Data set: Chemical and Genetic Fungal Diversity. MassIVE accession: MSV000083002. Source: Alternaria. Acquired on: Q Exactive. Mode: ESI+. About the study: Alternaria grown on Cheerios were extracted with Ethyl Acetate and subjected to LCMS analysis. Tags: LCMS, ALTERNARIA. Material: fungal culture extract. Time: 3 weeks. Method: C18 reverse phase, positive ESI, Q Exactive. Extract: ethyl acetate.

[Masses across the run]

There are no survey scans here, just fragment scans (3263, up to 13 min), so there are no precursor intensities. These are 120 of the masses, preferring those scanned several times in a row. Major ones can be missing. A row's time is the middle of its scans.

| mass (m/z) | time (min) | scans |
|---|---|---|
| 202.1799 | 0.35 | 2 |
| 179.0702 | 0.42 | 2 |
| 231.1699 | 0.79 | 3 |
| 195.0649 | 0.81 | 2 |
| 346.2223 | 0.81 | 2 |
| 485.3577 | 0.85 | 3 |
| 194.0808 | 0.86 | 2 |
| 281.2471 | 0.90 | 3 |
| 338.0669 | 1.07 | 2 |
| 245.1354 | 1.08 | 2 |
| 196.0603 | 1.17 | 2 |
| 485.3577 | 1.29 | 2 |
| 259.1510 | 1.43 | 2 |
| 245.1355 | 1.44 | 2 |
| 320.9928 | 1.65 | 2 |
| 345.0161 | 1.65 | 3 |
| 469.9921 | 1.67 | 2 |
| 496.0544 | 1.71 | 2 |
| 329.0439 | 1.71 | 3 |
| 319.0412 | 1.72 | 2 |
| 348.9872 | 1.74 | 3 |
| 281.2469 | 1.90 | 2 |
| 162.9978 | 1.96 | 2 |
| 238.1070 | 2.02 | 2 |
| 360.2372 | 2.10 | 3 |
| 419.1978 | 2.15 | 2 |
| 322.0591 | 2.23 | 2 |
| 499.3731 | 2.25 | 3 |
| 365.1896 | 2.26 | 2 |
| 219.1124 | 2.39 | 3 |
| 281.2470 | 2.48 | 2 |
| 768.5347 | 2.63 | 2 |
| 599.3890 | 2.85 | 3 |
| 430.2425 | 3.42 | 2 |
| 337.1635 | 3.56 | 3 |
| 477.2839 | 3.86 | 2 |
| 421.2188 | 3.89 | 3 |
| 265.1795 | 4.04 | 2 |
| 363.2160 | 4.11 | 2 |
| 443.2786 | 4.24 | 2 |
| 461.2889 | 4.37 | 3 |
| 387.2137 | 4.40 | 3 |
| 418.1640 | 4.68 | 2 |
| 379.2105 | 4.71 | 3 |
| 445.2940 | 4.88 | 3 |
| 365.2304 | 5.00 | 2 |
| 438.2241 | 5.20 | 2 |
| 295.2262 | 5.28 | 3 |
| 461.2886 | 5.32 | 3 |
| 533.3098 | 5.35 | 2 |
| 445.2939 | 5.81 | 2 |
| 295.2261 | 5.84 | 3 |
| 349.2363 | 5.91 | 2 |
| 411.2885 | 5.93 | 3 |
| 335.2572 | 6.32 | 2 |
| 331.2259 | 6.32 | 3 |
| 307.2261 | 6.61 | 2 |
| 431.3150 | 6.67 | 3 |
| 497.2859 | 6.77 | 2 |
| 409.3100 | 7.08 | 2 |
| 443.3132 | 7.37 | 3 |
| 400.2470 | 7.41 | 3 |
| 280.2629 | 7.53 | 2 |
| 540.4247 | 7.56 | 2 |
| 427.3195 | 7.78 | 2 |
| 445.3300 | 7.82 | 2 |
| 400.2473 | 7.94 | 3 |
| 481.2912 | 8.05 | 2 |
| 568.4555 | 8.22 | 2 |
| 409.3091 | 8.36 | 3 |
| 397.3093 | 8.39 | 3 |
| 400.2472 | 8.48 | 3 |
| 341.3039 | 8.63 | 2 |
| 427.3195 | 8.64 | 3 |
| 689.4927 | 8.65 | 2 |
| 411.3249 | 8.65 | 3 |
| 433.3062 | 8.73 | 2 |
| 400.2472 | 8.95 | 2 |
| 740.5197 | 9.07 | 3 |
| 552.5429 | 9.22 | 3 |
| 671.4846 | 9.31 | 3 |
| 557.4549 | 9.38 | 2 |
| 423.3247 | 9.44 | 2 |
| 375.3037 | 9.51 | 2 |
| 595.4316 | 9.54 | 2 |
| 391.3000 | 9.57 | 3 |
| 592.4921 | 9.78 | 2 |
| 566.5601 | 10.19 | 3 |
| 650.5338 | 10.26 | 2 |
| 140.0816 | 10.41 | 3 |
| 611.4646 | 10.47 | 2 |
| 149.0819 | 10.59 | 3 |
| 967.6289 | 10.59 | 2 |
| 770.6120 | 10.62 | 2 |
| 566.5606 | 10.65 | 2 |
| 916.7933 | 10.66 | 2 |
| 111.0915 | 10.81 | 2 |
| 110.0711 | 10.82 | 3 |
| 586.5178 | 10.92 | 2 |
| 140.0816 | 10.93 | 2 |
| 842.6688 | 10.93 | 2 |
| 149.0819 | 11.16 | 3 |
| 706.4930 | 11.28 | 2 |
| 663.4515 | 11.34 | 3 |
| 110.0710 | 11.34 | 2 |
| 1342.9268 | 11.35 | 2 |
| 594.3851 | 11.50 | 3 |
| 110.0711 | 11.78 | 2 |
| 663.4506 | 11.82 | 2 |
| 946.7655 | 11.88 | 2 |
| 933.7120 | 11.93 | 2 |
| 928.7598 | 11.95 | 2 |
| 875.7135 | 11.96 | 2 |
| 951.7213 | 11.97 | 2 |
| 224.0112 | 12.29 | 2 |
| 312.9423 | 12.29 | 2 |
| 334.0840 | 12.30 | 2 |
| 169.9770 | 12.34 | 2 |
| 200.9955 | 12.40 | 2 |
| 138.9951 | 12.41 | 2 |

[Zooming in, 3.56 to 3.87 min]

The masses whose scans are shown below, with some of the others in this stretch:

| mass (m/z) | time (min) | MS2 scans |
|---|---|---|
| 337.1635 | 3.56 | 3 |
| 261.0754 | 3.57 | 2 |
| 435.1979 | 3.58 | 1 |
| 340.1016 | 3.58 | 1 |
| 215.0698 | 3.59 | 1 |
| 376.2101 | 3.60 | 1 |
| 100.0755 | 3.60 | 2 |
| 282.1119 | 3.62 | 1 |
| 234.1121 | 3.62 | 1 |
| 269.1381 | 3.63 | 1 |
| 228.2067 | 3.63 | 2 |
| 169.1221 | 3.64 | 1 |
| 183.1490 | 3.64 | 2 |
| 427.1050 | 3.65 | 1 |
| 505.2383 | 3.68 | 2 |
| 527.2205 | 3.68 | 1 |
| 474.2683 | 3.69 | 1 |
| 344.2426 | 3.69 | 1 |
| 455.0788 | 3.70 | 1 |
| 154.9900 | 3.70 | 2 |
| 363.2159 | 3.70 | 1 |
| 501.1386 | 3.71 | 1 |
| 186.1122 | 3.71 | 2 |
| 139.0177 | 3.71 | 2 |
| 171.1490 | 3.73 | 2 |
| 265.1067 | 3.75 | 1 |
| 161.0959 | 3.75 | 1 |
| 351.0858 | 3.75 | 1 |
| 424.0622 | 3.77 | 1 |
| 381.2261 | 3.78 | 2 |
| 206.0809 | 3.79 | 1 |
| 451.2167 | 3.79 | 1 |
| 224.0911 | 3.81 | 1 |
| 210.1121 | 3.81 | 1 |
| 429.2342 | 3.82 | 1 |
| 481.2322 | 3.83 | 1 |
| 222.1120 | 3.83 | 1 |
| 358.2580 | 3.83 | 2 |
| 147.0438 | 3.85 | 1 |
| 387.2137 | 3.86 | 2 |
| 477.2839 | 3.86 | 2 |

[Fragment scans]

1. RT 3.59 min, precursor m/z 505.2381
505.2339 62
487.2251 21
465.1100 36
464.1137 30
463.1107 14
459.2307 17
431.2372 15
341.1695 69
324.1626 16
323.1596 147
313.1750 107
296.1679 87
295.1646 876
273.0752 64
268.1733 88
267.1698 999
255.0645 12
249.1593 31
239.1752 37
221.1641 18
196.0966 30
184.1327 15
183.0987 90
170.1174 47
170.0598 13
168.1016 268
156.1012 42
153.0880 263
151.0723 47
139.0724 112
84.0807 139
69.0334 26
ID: Small ions: 84.0807 C5H10N+.

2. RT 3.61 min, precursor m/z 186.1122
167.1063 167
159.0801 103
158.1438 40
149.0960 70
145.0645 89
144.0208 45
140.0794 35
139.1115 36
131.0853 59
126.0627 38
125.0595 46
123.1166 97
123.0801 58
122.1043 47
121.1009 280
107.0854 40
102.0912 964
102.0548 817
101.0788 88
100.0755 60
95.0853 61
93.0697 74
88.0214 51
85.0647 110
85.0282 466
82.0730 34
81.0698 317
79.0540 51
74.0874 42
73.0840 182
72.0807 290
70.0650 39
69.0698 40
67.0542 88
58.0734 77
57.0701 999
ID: Ion C9H16NO3+, likely [M+H]+ of C9H15NO3; structure open. Estimated probability 0.81.
Peaks: 57.0701 = C4H9+ loss of C5H7NO3; 67.0542 = C5H7+ loss of C4H9NO3; 72.0807 = C4H10N+ loss of C5H6O3; 79.0540 = C6H7+ loss of C3H9NO3; 81.0698 = C6H9+ loss of C3H7NO3; 85.0282 = C4H5O2+ loss of C5H11NO; 85.0647 = C5H9O+ loss of C4H7NO2; 93.0697 = C7H9+ loss of C2H7NO3; 95.0853 = C7H11+ loss of C2H5NO3; 100.0755 = C5H10NO+ loss of C4H6O2; 102.0548 = C4H8NO2+ loss of C5H8O; 102.0912 = C5H12NO+ loss of C4H4O2; 107.0854 = C8H11+ loss of CH5NO3; 123.0801 = C8H11O+ loss of CH5NO2; 125.0595 = C7H9O2+ loss of C2H7NO
Chance of each structure for C9H15NO3 [M+H]+: CC(=O)CC(=O)NC(=O)CC(C)C (in silico), p=7%; 2-methyl-N-(3-oxobutanoyl)butanamide, CCC(C)C(=O)NC(=O)CC(C)=O, p=6%; N-(3-oxobutanoyl)pentanamide, CCCCC(=O)NC(=O)CC(C)=O, p=4%; not listed, p=83%

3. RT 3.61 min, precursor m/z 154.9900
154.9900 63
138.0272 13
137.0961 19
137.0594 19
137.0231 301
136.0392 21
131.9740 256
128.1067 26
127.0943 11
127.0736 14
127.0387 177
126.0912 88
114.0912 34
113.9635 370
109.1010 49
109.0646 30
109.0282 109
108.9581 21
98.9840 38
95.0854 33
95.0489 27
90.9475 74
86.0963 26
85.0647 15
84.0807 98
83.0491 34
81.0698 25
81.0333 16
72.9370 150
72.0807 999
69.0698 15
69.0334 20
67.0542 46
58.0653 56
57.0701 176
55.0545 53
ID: Likely iron adduct ion: FeC4H7N2O+. Estimated probability 0.94.

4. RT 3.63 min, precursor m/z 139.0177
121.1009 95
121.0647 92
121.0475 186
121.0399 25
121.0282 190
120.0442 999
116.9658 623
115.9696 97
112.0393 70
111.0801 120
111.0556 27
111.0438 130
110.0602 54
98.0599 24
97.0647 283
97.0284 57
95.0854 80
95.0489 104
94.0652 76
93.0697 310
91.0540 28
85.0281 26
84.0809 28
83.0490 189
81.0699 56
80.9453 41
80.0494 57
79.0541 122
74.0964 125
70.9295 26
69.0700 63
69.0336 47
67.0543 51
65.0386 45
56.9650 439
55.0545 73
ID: Small ions: 55.0545 C4H7+.

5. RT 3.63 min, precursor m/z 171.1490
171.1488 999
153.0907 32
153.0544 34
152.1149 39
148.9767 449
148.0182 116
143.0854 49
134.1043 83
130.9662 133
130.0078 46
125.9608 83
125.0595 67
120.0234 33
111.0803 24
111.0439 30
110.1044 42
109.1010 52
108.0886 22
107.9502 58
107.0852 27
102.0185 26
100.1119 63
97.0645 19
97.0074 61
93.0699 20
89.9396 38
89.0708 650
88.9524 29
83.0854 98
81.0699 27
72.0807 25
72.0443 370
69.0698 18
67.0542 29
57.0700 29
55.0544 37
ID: Tentatively 3-Cyclohexyl-1,1-dimethylurea, CN(C)C(=O)NC1CCCCC1 (C9H18N2O, [M+H]+). Estimated probability 0.57.
Peaks: 55.0544 = C4H7+ loss of C5H12N2O; 57.0700 = C4H9+ loss of C5H10N2O; 67.0542 = C5H7+ loss of C4H12N2O; 72.0443 = C3H6NO+ loss of C6H13N; 81.0699 = C6H9+ loss of C3H10N2O; 83.0854 = C6H11+ loss of C3H8N2O; 89.0708 = C3H9N2O+ loss of C6H10; 100.1119 = C6H14N+ loss of C3H5NO; 107.0852 = C8H11+; 109.1010 = C8H13+ loss of CH6N2O; 171.1488 = C9H19N2O+ (precursor)
Chance of each structure for C9H18N2O [M+H]+: 3-Cyclohexyl-1,1-dimethylurea, CN(C)C(=O)NC1CCCCC1, p=57%; not listed, p=43%

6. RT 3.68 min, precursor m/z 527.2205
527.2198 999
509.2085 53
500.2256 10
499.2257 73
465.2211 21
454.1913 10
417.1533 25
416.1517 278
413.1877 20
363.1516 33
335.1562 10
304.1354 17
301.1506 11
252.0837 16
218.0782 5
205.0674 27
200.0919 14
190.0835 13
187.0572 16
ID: Best ion formula, uncertain: C22H36N2NaO11+. Estimated probability 0.51.
Peaks: 187.0572 = C6H12NaO5+; 190.0835 = C9H13NNaO2+; 200.0919 = C9H14NO4+; 205.0674 = C6H14NaO6+; 252.0837 = C10H15NNaO5+; 304.1354 = C11H23NNaO7+; 363.1516 = C16H24N2NaO6+ loss of C6H12O5; 413.1877 = C17H30N2NaO8+ loss of C5H6O3; 416.1517 = C16H27NNaO10+ loss of C6H9NO; 465.2211 = C21H34N2NaO8+ loss of CH2O3; 499.2257 = C21H36N2NaO10+ loss of CO; 509.2085 = C22H34N2NaO10+ loss of H2O; 527.2198 = C22H36N2NaO11+ (precursor)

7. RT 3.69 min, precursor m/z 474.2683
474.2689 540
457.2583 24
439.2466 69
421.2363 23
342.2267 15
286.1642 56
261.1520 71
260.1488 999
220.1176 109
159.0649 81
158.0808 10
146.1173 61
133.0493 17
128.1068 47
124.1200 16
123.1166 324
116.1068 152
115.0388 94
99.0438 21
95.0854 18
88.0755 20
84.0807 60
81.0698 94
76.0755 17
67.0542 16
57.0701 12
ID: Ion C23H40NO9+, likely [M+H]+ of C23H39NO9; structure open. Estimated probability 0.92.
Peaks: 81.0698 = C6H9+; 84.0807 = C5H10N+; 115.0388 = C5H7O3+; 116.1068 = C6H14NO+; 123.1166 = C9H15+; 128.1068 = C7H14NO+; 146.1173 = C7H16NO2+; 159.0649 = C7H11O4+; 220.1176 = C9H18NO5+; 260.1488 = C12H22NO5+; 286.1642 = C14H24NO5+ loss of C9H16O4; 474.2689 = C23H40NO9+ (precursor)
Chance of each structure for C23H39NO9 [M+H]+: COC(=O)CCC(=O)OCCOCCN1C(C)(C)CC(OC(=O)CCC(=O)OC)CC1(C)C (in silico), p=22%; not listed, p=78%

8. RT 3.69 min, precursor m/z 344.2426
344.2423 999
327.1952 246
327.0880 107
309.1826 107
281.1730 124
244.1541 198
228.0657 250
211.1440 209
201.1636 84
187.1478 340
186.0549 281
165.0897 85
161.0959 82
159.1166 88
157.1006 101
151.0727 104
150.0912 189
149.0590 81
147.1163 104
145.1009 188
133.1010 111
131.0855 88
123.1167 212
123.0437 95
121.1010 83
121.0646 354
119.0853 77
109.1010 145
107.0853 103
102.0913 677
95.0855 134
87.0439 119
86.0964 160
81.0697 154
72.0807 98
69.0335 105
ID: Best ion formula, uncertain: C18H34NO5+. Estimated probability 0.57.
Peaks: 69.0335 = C4H5O+; 72.0807 = C4H10N+; 81.0697 = C6H9+; 86.0964 = C5H12N+; 87.0439 = C4H7O2+; 95.0855 = C7H11+; 102.0913 = C5H12NO+; 107.0853 = C8H11+; 109.1010 = C8H13+; 119.0853 = C9H11+; 121.0646 = C8H9O+; 123.0437 = C7H7O2+; 123.1167 = C9H15+; 131.0855 = C10H11+; 133.1010 = C10H13+; 145.1009 = C11H13+; 147.1163 = C11H15+; 149.0590 = C9H9O2+; 150.0912 = C9H12NO+; 157.1006 = C12H13+; 159.1166 = C12H15+; 161.0959 = C11H13O+; 165.0897 = C10H13O2+; 187.1478 = C14H19+; 201.1636 = C15H21+; 244.1541 = C12H22NO4+ loss of C6H12O; 344.2423 = C18H34NO5+ (precursor)
Chance of each structure for C18H30O5 [M+NH4]+: CC1C(O)C=C2CCCCC2C1CCC(O)CC(O)CC(=O)O, p=21%; not listed, p=79%

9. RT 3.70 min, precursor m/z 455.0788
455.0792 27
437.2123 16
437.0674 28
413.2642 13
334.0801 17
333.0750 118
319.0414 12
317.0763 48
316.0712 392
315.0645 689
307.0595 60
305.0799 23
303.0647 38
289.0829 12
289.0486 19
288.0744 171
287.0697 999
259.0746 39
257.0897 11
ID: Not annotated.

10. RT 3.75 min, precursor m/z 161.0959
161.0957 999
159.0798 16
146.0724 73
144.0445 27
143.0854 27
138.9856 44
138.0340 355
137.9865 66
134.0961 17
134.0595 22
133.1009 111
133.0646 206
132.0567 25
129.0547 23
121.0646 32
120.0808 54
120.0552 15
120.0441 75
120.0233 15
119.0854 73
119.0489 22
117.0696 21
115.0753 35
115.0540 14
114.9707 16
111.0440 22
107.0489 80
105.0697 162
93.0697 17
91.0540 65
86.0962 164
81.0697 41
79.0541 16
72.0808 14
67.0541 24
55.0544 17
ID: Precursor loses CO to 133.1009, C2H4 to 133.0646, C2H2O to 119.0854. Small ions: 143.0854 C11H11+, 133.1009 C10H13+, 121.0646 C8H9O+, 120.0808 C8H10N+, 119.0854 C9H11+, 117.0696 C9H9+, 107.0489 C7H7O+, 105.0697 C8H9+, 91.0540 C7H7+, 86.0962 C5H12N+, 81.0697 C6H9+, 67.0541 C5H7+. Commonly read as 120.0808 (phenylalanine immonium), 91.0540 (benzyl or tropylium), 86.0962 (leucine or isoleucine immonium), though other structures fit.

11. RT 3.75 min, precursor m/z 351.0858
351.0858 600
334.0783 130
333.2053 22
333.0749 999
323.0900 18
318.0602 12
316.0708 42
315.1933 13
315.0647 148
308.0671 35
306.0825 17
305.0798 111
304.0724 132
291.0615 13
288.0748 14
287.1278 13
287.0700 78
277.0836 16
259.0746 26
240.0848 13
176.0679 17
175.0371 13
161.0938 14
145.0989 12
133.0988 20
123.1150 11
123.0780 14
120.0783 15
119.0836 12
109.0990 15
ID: Ion formula C20H15O6+; adduct and structure open. Estimated probability 1.00.
Peaks: 287.0700 = C19H11O3+ loss of CH2O2 + H2O; 304.0724 = C19H12O4+•; 305.0798 = C19H13O4+ loss of CH2O2; 315.0647 = C20H11O4+ loss of 2 H2O; 333.0749 = C20H13O5+ loss of H2O; 351.0858 = C20H15O6+ (precursor)

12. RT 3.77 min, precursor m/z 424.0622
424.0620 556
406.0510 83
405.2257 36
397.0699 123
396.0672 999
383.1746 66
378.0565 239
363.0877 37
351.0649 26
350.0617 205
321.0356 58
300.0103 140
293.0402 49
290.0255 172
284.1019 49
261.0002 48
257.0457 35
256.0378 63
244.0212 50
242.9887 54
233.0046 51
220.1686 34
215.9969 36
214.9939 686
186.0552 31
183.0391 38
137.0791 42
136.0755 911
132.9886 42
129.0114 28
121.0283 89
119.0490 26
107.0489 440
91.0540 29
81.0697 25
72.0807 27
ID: Ion C17H18N3O6S2+, likely [M+H]+ of C17H17N3O6S2; structure open. Estimated probability 0.90.
Peaks: 107.0489 = C7H7O+; 121.0283 = C7H5O2+; 136.0755 = C8H10NO+; 256.0378 = C9H10N3O4S+ loss of C8H8O2S; 284.1019 = C15H14N3O3+ loss of C2H4O3S2; 290.0255 = C9H12N3O4S2+ loss of C8H6O2; 293.0402 = C13H13N2O2S2+ loss of C4H5NO4; 300.0103 = C10H10N3O4S2+ loss of C7H8O2; 321.0356 = C14H13N2O3S2+ loss of C3H5NO3; 350.0617 = C15H16N3O3S2+ loss of C2H2O3; 378.0565 = C16H16N3O4S2+ loss of CH2O2; 396.0672 = C16H18N3O5S2+ loss of CO; 406.0510 = C17H16N3O5S2+ loss of H2O; 424.0620 = C17H18N3O6S2+ (precursor)

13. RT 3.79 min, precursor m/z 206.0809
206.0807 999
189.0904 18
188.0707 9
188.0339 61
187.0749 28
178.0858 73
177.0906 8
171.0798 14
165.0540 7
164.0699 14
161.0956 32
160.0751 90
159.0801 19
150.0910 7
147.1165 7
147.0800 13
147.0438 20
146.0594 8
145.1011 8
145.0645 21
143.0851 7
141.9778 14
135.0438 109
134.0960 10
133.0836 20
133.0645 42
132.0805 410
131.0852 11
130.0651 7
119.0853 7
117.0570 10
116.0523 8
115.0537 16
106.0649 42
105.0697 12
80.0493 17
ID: Ion formula C11H12NO3+; adduct and structure open. Estimated probability 0.99.
Peaks: 80.0493 = C5H6N+ loss of C6H6O3; 106.0649 = C7H8N+ loss of C4H4O3; 132.0805 = C9H10N+ loss of C2H2O3; 133.0645 = C9H9O+ loss of C2H3NO2; 135.0438 = C8H7O2+ loss of C3H5NO; 145.0645 = C10H9O+ loss of CH3NO2; 147.0438 = C9H7O2+ loss of C2H5NO; 160.0751 = C10H10NO+ loss of CH2O2; 178.0858 = C10H12NO2+ loss of CO; 206.0807 = C11H12NO3+ (precursor)

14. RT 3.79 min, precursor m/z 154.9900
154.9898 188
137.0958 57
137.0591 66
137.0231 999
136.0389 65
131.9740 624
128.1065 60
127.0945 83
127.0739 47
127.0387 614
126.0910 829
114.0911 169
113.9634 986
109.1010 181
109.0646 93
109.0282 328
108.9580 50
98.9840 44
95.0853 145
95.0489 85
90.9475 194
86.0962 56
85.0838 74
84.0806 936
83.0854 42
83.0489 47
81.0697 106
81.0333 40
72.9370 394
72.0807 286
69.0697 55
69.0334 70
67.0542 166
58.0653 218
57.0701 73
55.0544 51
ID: Likely iron adduct ion: FeC4H7N2O+. This scan alone may not settle the call. Estimated probability 0.91.

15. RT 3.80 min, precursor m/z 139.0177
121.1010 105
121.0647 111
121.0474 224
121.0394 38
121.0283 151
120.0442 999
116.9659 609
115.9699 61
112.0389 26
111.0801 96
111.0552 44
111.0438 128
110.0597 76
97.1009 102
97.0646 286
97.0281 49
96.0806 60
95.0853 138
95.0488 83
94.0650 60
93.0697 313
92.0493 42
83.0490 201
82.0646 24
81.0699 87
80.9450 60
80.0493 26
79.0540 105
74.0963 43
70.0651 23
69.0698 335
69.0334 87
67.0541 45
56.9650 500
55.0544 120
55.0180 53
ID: Likely calcium adduct ion: CaC4H7N2O+. This scan alone may not settle the call. Estimated probability 0.77.

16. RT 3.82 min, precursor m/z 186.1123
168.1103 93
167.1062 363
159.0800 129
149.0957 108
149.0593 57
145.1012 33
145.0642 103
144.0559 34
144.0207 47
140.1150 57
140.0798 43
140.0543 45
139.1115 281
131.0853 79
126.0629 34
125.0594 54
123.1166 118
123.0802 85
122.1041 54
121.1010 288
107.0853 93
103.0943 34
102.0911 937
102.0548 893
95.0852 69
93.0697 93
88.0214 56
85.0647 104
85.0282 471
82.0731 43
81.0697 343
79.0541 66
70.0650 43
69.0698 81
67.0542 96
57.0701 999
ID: Ion C9H16NO3+, likely [M+H]+ of C9H15NO3; structure open. Estimated probability 0.82.
Peaks: 57.0701 = C4H9+ loss of C5H7NO3; 67.0542 = C5H7+ loss of C4H9NO3; 69.0698 = C5H9+ loss of C4H7NO3; 70.0650 = C4H8N+ loss of C5H8O3; 79.0541 = C6H7+ loss of C3H9NO3; 81.0697 = C6H9+ loss of C3H7NO3; 85.0282 = C4H5O2+ loss of C5H11NO; 85.0647 = C5H9O+ loss of C4H7NO2; 93.0697 = C7H9+ loss of C2H7NO3; 95.0852 = C7H11+ loss of C2H5NO3; 102.0548 = C4H8NO2+ loss of C5H8O; 102.0911 = C5H12NO+ loss of C4H4O2; 107.0853 = C8H11+ loss of CH5NO3; 123.0802 = C8H11O+ loss of CH5NO2; 125.0594 = C7H9O2+ loss of C2H7NO
Chance of each structure for C9H15NO3 [M+H]+: CC(=O)CC(=O)NC(=O)CC(C)C (in silico), p=7%; 2-methyl-N-(3-oxobutanoyl)butanamide, CCC(C)C(=O)NC(=O)CC(C)=O, p=6%; N-(3-oxobutanoyl)pentanamide, CCCCC(=O)NC(=O)CC(C)=O, p=4%; not listed, p=83%

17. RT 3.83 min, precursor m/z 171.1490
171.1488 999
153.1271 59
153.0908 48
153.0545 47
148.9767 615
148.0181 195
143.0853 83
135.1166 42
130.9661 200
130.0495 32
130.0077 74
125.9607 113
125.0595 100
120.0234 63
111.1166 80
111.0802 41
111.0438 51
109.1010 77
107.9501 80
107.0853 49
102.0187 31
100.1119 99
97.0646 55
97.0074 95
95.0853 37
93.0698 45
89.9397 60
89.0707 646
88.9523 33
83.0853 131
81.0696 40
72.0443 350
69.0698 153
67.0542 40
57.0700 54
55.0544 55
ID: Tentatively 3-Cyclohexyl-1,1-dimethylurea, CN(C)C(=O)NC1CCCCC1 (C9H18N2O, [M+H]+).

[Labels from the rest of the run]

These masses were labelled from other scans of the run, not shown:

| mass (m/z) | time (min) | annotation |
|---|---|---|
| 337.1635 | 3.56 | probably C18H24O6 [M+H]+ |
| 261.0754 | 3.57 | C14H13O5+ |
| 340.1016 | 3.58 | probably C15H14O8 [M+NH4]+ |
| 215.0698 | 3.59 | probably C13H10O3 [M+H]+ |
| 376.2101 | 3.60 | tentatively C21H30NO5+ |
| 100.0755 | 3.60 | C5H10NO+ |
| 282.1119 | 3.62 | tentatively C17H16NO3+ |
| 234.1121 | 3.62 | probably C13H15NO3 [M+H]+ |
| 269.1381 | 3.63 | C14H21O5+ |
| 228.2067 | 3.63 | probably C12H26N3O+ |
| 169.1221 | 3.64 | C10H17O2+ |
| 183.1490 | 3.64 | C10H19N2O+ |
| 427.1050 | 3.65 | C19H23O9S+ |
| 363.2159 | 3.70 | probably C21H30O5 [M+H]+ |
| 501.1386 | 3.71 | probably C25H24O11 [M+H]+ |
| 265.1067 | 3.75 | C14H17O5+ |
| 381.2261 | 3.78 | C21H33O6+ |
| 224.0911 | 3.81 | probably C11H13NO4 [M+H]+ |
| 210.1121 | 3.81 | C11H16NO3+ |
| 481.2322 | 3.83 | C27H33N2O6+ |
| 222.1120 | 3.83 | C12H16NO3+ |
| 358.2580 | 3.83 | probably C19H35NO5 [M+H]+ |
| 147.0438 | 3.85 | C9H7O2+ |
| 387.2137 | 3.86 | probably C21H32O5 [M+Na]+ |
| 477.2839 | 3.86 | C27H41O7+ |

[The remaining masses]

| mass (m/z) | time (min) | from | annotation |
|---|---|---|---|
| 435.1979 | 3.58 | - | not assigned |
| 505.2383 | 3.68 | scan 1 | not assigned |
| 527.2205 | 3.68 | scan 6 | tentatively C22H36N2NaO11+ |
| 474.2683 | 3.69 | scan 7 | probably C23H39NO9 [M+H]+ |
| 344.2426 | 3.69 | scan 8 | tentatively C18H34NO5+ |
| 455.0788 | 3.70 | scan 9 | not assigned |
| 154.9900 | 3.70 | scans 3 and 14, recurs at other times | probably an iron adduct ion (perhaps background, or a peak's tail) |
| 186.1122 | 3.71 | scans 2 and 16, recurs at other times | probably C9H15NO3 [M+H]+ (perhaps background, or a peak's tail) |
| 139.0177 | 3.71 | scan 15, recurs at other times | probably a calcium adduct ion (perhaps background, or a peak's tail) |
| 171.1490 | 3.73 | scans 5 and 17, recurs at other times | tentatively 3-Cyclohexyl-1,1-dimethylurea, C9H18N2O [M+H]+ (perhaps background, or a peak's tail) |
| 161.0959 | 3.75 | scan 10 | not assigned |
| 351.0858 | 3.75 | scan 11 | C20H15O6+ |
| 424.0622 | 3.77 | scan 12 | probably C17H17N3O6S2 [M+H]+ |
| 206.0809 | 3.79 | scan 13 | C11H12NO3+ |
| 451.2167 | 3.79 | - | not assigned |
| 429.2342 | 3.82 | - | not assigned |